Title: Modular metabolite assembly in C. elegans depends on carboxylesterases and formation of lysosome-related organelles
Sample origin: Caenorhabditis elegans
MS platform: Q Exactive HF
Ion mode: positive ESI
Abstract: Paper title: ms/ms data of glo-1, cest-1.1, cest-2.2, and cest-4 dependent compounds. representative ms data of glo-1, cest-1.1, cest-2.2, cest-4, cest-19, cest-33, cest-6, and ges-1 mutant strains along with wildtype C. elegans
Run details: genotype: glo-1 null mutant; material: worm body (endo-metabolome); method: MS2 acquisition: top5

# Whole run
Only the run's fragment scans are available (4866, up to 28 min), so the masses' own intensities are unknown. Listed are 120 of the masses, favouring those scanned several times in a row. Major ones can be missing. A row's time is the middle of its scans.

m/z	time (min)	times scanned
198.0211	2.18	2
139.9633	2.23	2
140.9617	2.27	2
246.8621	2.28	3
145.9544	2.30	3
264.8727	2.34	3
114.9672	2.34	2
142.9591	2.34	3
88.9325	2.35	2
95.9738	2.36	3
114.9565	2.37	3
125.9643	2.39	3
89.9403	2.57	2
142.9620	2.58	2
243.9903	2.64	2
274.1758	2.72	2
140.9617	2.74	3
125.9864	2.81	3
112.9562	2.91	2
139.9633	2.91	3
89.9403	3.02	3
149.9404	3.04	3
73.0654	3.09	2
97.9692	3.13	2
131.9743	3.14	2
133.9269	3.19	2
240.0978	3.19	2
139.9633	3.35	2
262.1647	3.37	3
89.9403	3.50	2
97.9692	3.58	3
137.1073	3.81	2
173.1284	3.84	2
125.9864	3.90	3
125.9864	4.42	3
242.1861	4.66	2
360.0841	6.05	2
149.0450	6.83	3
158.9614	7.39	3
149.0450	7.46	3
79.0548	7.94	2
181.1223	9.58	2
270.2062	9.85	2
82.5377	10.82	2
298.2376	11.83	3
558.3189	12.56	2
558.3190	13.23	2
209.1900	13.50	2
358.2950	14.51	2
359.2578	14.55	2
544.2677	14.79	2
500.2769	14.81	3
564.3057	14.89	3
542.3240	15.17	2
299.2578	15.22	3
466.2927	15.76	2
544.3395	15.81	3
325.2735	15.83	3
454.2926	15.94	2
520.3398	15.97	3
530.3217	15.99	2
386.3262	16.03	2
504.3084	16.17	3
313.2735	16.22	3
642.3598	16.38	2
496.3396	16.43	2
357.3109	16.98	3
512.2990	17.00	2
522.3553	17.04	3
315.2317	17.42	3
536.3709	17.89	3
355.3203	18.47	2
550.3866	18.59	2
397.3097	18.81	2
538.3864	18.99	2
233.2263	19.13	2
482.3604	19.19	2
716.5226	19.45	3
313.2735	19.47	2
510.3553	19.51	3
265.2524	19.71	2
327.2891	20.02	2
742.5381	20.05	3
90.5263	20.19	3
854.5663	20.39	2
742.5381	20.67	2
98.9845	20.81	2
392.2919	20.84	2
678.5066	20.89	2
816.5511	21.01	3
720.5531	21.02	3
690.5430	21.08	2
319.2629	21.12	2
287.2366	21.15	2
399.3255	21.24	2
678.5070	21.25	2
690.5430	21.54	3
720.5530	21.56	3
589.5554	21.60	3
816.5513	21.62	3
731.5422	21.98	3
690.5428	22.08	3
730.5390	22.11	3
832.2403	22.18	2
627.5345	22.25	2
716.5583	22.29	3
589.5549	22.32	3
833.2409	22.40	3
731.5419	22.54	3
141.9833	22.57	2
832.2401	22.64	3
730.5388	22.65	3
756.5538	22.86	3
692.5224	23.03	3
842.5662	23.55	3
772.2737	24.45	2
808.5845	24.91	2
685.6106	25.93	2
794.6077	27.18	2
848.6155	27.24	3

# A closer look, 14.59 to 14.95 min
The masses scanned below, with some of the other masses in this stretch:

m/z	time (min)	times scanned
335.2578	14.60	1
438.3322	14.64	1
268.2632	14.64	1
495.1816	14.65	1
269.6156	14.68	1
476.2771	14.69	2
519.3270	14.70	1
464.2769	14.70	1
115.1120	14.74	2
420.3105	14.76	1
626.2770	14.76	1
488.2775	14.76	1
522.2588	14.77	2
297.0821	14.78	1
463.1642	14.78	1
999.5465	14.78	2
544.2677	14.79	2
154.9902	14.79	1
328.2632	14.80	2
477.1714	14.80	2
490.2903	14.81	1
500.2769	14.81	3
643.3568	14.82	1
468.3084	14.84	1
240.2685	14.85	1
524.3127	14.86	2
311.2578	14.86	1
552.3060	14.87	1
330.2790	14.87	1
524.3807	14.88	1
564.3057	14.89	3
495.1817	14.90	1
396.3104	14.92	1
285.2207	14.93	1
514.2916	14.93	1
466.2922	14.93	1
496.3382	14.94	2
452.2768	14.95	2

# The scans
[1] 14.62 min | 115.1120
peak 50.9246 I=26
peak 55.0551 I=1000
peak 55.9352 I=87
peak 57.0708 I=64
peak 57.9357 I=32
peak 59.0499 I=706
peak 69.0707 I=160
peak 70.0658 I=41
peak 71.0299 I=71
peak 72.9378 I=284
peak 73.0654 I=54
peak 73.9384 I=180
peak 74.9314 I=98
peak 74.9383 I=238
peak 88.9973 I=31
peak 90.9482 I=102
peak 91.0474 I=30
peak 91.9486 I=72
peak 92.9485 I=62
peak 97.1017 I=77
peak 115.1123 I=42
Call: C7H15O+; most likely C7H14O as [M+H]+. No structure assigned.
Fragment ions:
  115.1123 = C7H15O+ precursor
  97.1017 = C7H13+
  73.0654 = C4H9O+
  69.0707 = C5H9+
  59.0499 = C3H7O+
  57.0708 = C4H9+
  55.0551 = C4H7+
Chance of each structure for C7H14O [M+H]+:
  5-Methyl-2-hexanone, CC(=O)CCC(C)C 0.20
  Heptanal, CCCCCCC=O 0.09
  4-methyl-2-hexanone, CCC(C)CC(C)=O 0.06
  3-Heptanone, CCCCC(=O)CC 0.05
  5-Methylhexan-3-one, CCC(=O)CC(C)C 0.03
  none of these 0.57

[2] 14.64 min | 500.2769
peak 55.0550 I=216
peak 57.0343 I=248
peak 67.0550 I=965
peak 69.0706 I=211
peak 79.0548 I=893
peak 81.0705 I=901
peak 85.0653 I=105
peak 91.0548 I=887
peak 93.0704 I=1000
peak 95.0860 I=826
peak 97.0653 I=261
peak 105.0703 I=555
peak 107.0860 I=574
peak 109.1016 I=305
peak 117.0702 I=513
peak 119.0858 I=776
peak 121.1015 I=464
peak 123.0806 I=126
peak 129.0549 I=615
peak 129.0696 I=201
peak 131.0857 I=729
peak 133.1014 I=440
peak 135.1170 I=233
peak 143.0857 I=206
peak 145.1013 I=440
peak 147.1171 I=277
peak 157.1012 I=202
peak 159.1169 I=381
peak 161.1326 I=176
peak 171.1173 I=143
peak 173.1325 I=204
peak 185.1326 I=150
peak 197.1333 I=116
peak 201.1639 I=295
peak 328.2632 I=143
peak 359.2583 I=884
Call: [M+H]+ of LPE 20:5, C25H42NO7P (rule-based lipid annotation). Double-bond position and branching are not determined.
Fragment ions:
  359.2583 = C23H35O3+
  201.1639 = C15H21+
  197.1333 = C15H17+
  185.1326 = C14H17+
  173.1325 = C13H17+
  171.1173 = C13H15+
  161.1326 = C12H17+
  159.1169 = C12H15+
  157.1012 = C12H13+
  147.1171 = C11H15+
  145.1013 = C11H13+
  143.0857 = C11H11+
  135.1170 = C10H15+
  133.1014 = C10H13+
  131.0857 = C10H11+
  129.0696 = C10H9+
  129.0549 = C6H9O3+
  123.0806 = C8H11O+
  121.1015 = C9H13+
  119.0858 = C9H11+
  117.0702 = C9H9+
  109.1016 = C8H13+
  107.0860 = C8H11+
  105.0703 = C8H9+
  97.0653 = C6H9O+
  95.0860 = C7H11+
  93.0704 = C7H9+
  91.0548 = C7H7+
  85.0653 = C5H9O+
  81.0705 = C6H9+
  79.0548 = C6H7+
  69.0706 = C5H9+
  67.0550 = C5H7+
  57.0343 = C3H5O+
  55.0550 = C4H7+

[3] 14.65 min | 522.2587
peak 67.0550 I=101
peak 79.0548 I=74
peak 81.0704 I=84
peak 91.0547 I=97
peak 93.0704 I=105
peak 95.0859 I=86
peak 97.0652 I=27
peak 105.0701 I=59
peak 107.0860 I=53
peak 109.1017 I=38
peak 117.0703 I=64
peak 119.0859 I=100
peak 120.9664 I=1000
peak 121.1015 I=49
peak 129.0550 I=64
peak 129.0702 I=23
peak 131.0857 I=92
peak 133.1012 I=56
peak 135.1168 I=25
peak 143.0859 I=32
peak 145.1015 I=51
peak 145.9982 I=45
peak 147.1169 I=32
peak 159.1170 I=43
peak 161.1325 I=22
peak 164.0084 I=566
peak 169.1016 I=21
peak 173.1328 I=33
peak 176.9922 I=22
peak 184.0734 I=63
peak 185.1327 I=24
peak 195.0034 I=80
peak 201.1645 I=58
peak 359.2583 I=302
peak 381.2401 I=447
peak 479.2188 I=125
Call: Appears at about the same time as scan 2, and together they fit one molecule, C25H42NO7P, as [M+H]+ there and [M+Na]+ here. The ion is then C25H42NNaO7P+.

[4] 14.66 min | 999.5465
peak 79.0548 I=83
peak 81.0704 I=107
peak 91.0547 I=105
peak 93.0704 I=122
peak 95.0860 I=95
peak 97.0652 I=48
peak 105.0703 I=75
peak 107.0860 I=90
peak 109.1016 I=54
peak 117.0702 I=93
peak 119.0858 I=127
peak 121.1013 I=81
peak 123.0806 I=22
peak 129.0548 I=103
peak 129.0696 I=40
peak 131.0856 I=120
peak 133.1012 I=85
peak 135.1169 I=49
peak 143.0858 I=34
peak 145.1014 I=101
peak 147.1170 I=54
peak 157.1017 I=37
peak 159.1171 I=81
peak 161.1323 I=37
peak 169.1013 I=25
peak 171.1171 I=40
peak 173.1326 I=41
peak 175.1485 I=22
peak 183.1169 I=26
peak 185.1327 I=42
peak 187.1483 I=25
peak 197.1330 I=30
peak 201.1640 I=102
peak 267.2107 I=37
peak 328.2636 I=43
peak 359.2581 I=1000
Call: Ion formula C50H85N2O14P2+; adduct and structure open. Another ion of the same compound would help confirm this.

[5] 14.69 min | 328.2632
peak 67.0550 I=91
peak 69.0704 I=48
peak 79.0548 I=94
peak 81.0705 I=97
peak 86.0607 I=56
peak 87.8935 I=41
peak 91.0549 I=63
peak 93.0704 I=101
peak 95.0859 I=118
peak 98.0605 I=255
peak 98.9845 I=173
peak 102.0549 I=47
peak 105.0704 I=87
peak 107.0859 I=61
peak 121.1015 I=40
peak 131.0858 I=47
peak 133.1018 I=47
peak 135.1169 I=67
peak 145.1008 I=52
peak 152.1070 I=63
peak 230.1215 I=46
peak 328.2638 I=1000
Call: C22H34NO+; most likely C22H33NO as [M+H]+. No structure assigned.
Fragment ions:
  328.2638 = C22H34NO+ precursor
  152.1070 = C9H14NO+
  145.1008 = C11H13+
  135.1169 = C10H15+
  133.1018 = C10H13+
  131.0858 = C10H11+
  121.1015 = C9H13+
  107.0859 = C8H11+
  105.0704 = C8H9+
  98.0605 = C5H8NO+
  95.0859 = C7H11+
  93.0704 = C7H9+
  91.0549 = C7H7+
  86.0607 = C4H8NO+
  81.0705 = C6H9+
  79.0548 = C6H7+
  69.0704 = C5H9+
  67.0550 = C5H7+
Chance of each structure for C22H33NO [M+H]+:
  CCC=CCC=CCC=CCC=CCC=CCCCC1=NCCO1 (in silico) 0.14
  none of these 0.86

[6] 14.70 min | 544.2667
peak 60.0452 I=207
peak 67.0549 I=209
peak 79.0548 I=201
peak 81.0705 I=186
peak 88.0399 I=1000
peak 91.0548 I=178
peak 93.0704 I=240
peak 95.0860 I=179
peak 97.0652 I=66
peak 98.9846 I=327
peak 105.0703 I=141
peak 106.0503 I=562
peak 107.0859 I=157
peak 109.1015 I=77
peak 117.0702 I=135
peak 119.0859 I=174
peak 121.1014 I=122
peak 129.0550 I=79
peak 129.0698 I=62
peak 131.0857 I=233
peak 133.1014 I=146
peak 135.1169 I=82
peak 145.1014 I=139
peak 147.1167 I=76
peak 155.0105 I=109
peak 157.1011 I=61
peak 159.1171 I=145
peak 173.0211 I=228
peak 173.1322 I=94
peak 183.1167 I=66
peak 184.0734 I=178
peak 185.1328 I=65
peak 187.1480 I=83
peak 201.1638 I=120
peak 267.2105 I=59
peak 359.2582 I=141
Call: Probably LPS 20:5, C26H42NO9P, as [M+H]+.
Fragment ions:
  201.1638 = C15H21+
  187.1480 = C14H19+
  185.1328 = C14H17+
  184.0734 = C5H15NO4P+
  183.1167 = C14H15+
  173.0211 = C3H10O6P+
  159.1171 = C12H15+
  157.1011 = C12H13+
  155.0105 = C3H8O5P+
  147.1167 = C11H15+
  145.1014 = C11H13+
  135.1169 = C10H15+
  133.1014 = C10H13+
  131.0857 = C10H11+
  129.0698 = C10H9+
  129.0550 = C6H9O3+
  121.1014 = C9H13+
  119.0859 = C9H11+
  117.0702 = C9H9+
  109.1015 = C8H13+
  107.0859 = C8H11+
  106.0503 = C3H8NO3+
  105.0703 = C8H9+
  98.9846 = H4O4P+
  97.0652 = C6H9O+
  95.0860 = C7H11+
  93.0704 = C7H9+
  91.0548 = C7H7+
  88.0399 = C3H6NO2+
  81.0705 = C6H9+
  79.0548 = C6H7+
  67.0549 = C5H7+
  60.0452 = C2H6NO+

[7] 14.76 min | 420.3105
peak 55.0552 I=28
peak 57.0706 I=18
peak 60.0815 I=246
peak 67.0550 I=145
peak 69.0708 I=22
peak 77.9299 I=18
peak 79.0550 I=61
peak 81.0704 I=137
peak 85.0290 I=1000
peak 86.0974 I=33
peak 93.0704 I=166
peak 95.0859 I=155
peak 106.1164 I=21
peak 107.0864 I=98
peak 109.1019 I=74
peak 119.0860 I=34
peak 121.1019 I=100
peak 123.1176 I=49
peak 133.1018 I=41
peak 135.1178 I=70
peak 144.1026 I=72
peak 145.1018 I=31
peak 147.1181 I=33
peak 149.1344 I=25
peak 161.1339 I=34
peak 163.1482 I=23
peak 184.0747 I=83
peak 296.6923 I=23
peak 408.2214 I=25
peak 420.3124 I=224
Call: Ion formula C25H42NO4+; adduct and structure open. Class: Fatty Acyls.
Fragment ions:
  420.3124 = C25H42NO4+ precursor
  144.1026 = C7H14NO2+
  135.1178 = C10H15+
  133.1018 = C10H13+
  123.1176 = C9H15+
  121.1019 = C9H13+
  109.1019 = C8H13+
  107.0864 = C8H11+
  95.0859 = C7H11+
  93.0704 = C7H9+
  85.0290 = C4H5O2+
  81.0704 = C6H9+
  79.0550 = C6H7+
  67.0550 = C5H7+
  60.0815 = C3H10N+

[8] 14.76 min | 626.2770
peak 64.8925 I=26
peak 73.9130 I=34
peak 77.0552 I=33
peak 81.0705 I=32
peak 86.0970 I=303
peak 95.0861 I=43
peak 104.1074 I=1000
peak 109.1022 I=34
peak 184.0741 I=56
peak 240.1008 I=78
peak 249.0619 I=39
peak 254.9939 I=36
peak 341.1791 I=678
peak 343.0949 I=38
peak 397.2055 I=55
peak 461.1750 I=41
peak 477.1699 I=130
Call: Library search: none. No formula scored well. Small ions: 104.1074 C5H14NO+, 86.0970 C5H12N+. Commonly read as 104.1074 (choline), though other structures fit.

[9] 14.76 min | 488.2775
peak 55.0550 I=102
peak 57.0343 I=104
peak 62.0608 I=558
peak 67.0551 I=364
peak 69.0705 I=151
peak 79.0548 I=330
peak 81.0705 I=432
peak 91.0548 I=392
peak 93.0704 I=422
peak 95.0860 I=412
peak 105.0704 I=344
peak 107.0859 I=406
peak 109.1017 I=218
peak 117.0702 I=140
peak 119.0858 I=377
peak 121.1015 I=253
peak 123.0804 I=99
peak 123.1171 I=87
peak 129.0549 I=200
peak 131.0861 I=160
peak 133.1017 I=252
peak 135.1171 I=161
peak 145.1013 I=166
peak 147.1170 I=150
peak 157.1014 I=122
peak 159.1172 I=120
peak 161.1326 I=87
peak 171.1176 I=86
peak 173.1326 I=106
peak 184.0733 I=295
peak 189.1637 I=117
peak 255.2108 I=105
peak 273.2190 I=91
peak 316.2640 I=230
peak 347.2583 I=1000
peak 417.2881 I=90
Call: Ion formula C24H43NO7P+; adduct and structure open. Class: Glycerophospholipids.
Fragment ions:
  316.2640 = C21H34NO+
  189.1637 = C14H21+
  184.0733 = C5H15NO4P+
  173.1326 = C13H17+
  171.1176 = C13H15+
  161.1326 = C12H17+
  159.1172 = C12H15+
  157.1014 = C12H13+
  147.1170 = C11H15+
  145.1013 = C11H13+
  135.1171 = C10H15+
  133.1017 = C10H13+
  131.0861 = C10H11+
  129.0549 = C6H9O3+
  123.1171 = C9H15+
  123.0804 = C8H11O+
  121.1015 = C9H13+
  119.0858 = C9H11+
  117.0702 = C9H9+
  109.1017 = C8H13+
  107.0859 = C8H11+
  105.0704 = C8H9+
  95.0860 = C7H11+
  93.0704 = C7H9+
  91.0548 = C7H7+
  81.0705 = C6H9+
  79.0548 = C6H7+
  69.0705 = C5H9+
  67.0551 = C5H7+
  62.0608 = C2H8NO+
  57.0343 = C3H5O+
  55.0550 = C4H7+

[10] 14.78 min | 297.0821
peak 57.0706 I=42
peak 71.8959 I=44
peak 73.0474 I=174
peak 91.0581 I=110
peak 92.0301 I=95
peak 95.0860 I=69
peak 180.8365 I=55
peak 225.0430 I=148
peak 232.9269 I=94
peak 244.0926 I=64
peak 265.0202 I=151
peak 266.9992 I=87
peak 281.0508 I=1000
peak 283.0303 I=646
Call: Reads as iron adduct ion (FeC10H25O4S+).

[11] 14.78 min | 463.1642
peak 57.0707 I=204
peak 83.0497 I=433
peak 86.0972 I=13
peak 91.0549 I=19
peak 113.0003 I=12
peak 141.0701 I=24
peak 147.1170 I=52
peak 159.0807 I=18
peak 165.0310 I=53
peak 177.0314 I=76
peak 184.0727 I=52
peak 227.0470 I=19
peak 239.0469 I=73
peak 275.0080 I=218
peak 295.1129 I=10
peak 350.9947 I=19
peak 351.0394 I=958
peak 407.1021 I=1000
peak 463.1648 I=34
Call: C20H33O8P2+; most likely C20H32O8P2 as [M+H]+. No structure assigned.

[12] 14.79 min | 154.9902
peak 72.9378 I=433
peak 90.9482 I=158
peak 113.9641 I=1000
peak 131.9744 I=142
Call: Likely inorganic or metal-containing ion.

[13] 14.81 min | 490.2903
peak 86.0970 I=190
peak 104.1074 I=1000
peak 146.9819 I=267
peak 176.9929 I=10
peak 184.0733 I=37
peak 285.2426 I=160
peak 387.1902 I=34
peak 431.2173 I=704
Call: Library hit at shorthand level: LPC 14:0 | C22H46NO7P | [M+Na]+. Belongs to lysophosphatidylcholine.
Fragment ions:
  431.2173 = C19H37NaO7P+
  285.2426 = C17H33O3+
  146.9819 = C2H5NaO4P+
  104.1074 = C5H14NO+
  86.0970 = C5H12N+

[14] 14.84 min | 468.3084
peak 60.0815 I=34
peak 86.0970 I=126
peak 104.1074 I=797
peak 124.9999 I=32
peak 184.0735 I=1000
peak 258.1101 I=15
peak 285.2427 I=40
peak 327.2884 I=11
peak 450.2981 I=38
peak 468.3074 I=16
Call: Appears at about the same time as scan 13, and the two masses fit one molecule, C22H46NO7P, as [M+Na]+ there and [M+H]+ here. Level 3: LPC 14:0 | C22H46NO7P | [M+H]+.
Fragment ions:
  468.3074 = C22H47NO7P+ precursor
  184.0735 = C5H15NO4P+
  104.1074 = C5H14NO+
  86.0970 = C5H12N+

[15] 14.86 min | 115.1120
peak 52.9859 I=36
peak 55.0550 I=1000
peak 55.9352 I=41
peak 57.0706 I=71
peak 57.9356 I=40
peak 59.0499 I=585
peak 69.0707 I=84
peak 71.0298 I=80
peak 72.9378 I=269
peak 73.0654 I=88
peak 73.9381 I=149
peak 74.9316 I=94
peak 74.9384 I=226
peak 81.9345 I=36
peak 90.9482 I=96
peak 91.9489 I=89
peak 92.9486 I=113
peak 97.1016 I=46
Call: C7H15O+; most likely C7H14O as [M+H]+. No structure assigned.
Fragment ions:
  97.1016 = C7H13+
  73.0654 = C4H9O+
  69.0707 = C5H9+
  59.0499 = C3H7O+
  57.0706 = C4H9+
  55.0550 = C4H7+
Chance of each structure for C7H14O [M+H]+:
  5-Methyl-2-hexanone, CC(=O)CCC(C)C 0.20
  Heptanal, CCCCCCC=O 0.09
  4-methyl-2-hexanone, CCC(C)CC(C)=O 0.06
  3-Heptanone, CCCCC(=O)CC 0.05
  5-Methylhexan-3-one, CCC(=O)CC(C)C 0.03
  none of these 0.57

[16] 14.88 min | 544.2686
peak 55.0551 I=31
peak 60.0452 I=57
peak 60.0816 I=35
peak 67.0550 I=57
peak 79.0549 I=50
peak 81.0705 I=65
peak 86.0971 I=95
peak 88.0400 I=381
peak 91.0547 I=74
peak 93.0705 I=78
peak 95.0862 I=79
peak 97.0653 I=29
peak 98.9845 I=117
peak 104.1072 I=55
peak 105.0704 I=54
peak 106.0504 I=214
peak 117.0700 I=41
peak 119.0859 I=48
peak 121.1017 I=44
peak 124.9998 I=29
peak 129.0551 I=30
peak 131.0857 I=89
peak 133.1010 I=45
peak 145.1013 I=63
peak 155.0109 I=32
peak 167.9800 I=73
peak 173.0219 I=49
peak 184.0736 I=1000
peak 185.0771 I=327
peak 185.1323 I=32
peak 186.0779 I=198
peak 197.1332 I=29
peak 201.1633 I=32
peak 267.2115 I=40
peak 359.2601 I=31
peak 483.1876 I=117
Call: Probably LPS 20:5, C26H42NO9P, as [M+H]+.
Fragment ions:
  184.0736 = C5H15NO4P+
  173.0219 = C3H10O6P+
  145.1013 = C11H13+
  133.1010 = C10H13+
  131.0857 = C10H11+
  121.1017 = C9H13+
  119.0859 = C9H11+
  117.0700 = C9H9+
  106.0504 = C3H8NO3+
  105.0704 = C8H9+
  104.1072 = C5H14NO+
  98.9845 = H4O4P+
  95.0862 = C7H11+
  93.0705 = C7H9+
  91.0547 = C7H7+
  88.0400 = C3H6NO2+
  86.0971 = C5H12N+
  81.0705 = C6H9+
  79.0549 = C6H7+
  67.0550 = C5H7+
  60.0452 = C2H6NO+

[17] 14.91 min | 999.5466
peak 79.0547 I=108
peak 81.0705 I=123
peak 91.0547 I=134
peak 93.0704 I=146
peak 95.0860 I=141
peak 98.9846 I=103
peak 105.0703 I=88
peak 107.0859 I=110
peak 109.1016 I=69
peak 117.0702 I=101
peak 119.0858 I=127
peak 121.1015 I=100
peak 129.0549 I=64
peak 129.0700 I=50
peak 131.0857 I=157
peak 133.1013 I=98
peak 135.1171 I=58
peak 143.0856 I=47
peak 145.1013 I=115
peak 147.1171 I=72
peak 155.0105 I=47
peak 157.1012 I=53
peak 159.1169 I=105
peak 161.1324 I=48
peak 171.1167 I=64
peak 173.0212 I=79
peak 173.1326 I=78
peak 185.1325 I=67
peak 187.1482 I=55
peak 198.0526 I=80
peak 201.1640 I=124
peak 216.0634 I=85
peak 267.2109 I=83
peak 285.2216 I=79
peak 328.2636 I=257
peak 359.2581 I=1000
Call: Best ion formula, uncertain: C50H85N2O14P2+. Another ion of the same compound would help confirm this.
Fragment ions:
  285.2216 = C20H29O+
  267.2109 = C20H27+
  216.0634 = C5H15NO6P+
  201.1640 = C15H21+
  198.0526 = C5H13NO5P+
  187.1482 = C14H19+
  185.1325 = C14H17+
  173.1326 = C13H17+
  173.0212 = C3H10O6P+
  171.1167 = C13H15+
  161.1324 = C12H17+
  159.1169 = C12H15+
  157.1012 = C12H13+
  155.0105 = C3H8O5P+
  147.1171 = C11H15+
  145.1013 = C11H13+
  143.0856 = C11H11+
  135.1171 = C10H15+
  133.1013 = C10H13+
  131.0857 = C10H11+
  129.0700 = C10H9+
  129.0549 = C6H9O3+
  121.1015 = C9H13+
  119.0858 = C9H11+
  117.0702 = C9H9+
  109.1016 = C8H13+
  107.0859 = C8H11+
  105.0703 = C8H9+
  98.9846 = H4O4P+
  95.0860 = C7H11+
  93.0704 = C7H9+
  91.0547 = C7H7+
  81.0705 = C6H9+
  79.0547 = C6H7+

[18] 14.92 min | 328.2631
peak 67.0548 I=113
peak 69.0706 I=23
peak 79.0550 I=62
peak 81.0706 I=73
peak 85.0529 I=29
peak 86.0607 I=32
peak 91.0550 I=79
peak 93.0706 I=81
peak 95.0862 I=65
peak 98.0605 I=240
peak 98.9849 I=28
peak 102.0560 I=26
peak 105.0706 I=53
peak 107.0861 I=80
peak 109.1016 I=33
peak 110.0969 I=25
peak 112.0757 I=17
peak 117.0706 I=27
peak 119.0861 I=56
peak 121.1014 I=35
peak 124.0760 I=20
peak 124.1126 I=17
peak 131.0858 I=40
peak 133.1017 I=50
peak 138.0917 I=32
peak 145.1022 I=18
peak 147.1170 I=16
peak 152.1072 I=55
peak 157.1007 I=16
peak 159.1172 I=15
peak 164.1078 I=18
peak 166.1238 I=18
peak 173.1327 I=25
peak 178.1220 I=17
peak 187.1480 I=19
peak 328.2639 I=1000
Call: Best ion formula, uncertain: C22H34NO+.
Fragment ions:
  328.2639 = C22H34NO+ precursor
  187.1480 = C14H19+
  173.1327 = C13H17+
  166.1238 = C10H16NO+
  164.1078 = C10H14NO+
  159.1172 = C12H15+
  152.1072 = C9H14NO+
  147.1170 = C11H15+
  145.1022 = C11H13+
  138.0917 = C8H12NO+
  133.1017 = C10H13+
  131.0858 = C10H11+
  124.1126 = C8H14N+
  124.0760 = C7H10NO+
  121.1014 = C9H13+
  119.0861 = C9H11+
  117.0706 = C9H9+
  112.0757 = C6H10NO+
  110.0969 = C7H12N+
  109.1016 = C8H13+
  107.0861 = C8H11+
  105.0706 = C8H9+
  98.0605 = C5H8NO+
  95.0862 = C7H11+
  93.0706 = C7H9+
  91.0550 = C7H7+
  86.0607 = C4H8NO+
  81.0706 = C6H9+
  79.0550 = C6H7+
  69.0706 = C5H9+
  67.0548 = C5H7+
Chance of each structure for C22H33NO [M+H]+:
  CCC=CCC=CCC=CCC=CCC=CCCCC1=NCCO1 (in silico) 0.06
  none of these 0.94

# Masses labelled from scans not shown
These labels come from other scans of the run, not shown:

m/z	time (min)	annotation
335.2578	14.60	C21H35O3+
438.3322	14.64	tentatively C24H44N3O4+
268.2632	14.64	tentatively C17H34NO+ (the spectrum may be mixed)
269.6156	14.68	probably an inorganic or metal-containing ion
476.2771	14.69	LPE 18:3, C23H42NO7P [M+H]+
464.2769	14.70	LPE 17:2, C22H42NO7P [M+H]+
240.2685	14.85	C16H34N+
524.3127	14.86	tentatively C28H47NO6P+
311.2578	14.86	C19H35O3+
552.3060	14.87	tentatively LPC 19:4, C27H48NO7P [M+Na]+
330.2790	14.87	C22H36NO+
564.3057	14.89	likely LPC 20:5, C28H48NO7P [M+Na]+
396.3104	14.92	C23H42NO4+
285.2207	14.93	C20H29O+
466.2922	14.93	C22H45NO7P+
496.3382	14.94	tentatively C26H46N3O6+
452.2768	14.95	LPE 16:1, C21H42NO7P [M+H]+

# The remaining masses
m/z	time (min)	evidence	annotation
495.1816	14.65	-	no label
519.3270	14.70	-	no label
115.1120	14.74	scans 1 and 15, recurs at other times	probably C7H14O [M+H]+ (perhaps background, or a peak's tail)
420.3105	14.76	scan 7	C25H42NO4+
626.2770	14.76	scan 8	no label
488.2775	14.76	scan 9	C24H43NO7P+
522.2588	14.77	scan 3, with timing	probably [M+Na]+ of the molecule that gives 500.2769 (LPE 20:5)
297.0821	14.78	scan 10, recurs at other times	probably an iron adduct ion (perhaps background, or a peak's tail)
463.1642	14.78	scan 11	probably C20H32O8P2 [M+H]+
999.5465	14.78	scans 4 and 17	probably C50H85N2O14P2+
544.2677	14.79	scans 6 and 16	likely LPS 20:5, C26H42NO9P [M+H]+
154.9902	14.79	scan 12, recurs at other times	probably an inorganic or metal-containing ion (perhaps background, or a peak's tail)
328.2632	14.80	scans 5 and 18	probably C22H33NO [M+H]+
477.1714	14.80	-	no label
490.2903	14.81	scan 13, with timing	probably [M+Na]+ of the molecule that gives 468.3084 (LPC 14:0)
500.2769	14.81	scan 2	LPE 20:5, C25H42NO7P [M+H]+
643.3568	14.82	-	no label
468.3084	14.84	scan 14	LPC 14:0, C22H46NO7P [M+H]+
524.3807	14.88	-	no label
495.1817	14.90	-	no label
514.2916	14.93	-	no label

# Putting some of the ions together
- At 14.81 min, 2 masses probably come from one molecule, LPE 20:5 (C25H42NO7P): 500.2769 [M+H]+ and 522.2588 [M+Na]+.
- At 14.84 min, 2 masses probably come from one molecule, LPC 14:0 (C22H46NO7P): 468.3084 [M+H]+ and 490.2903 [M+Na]+.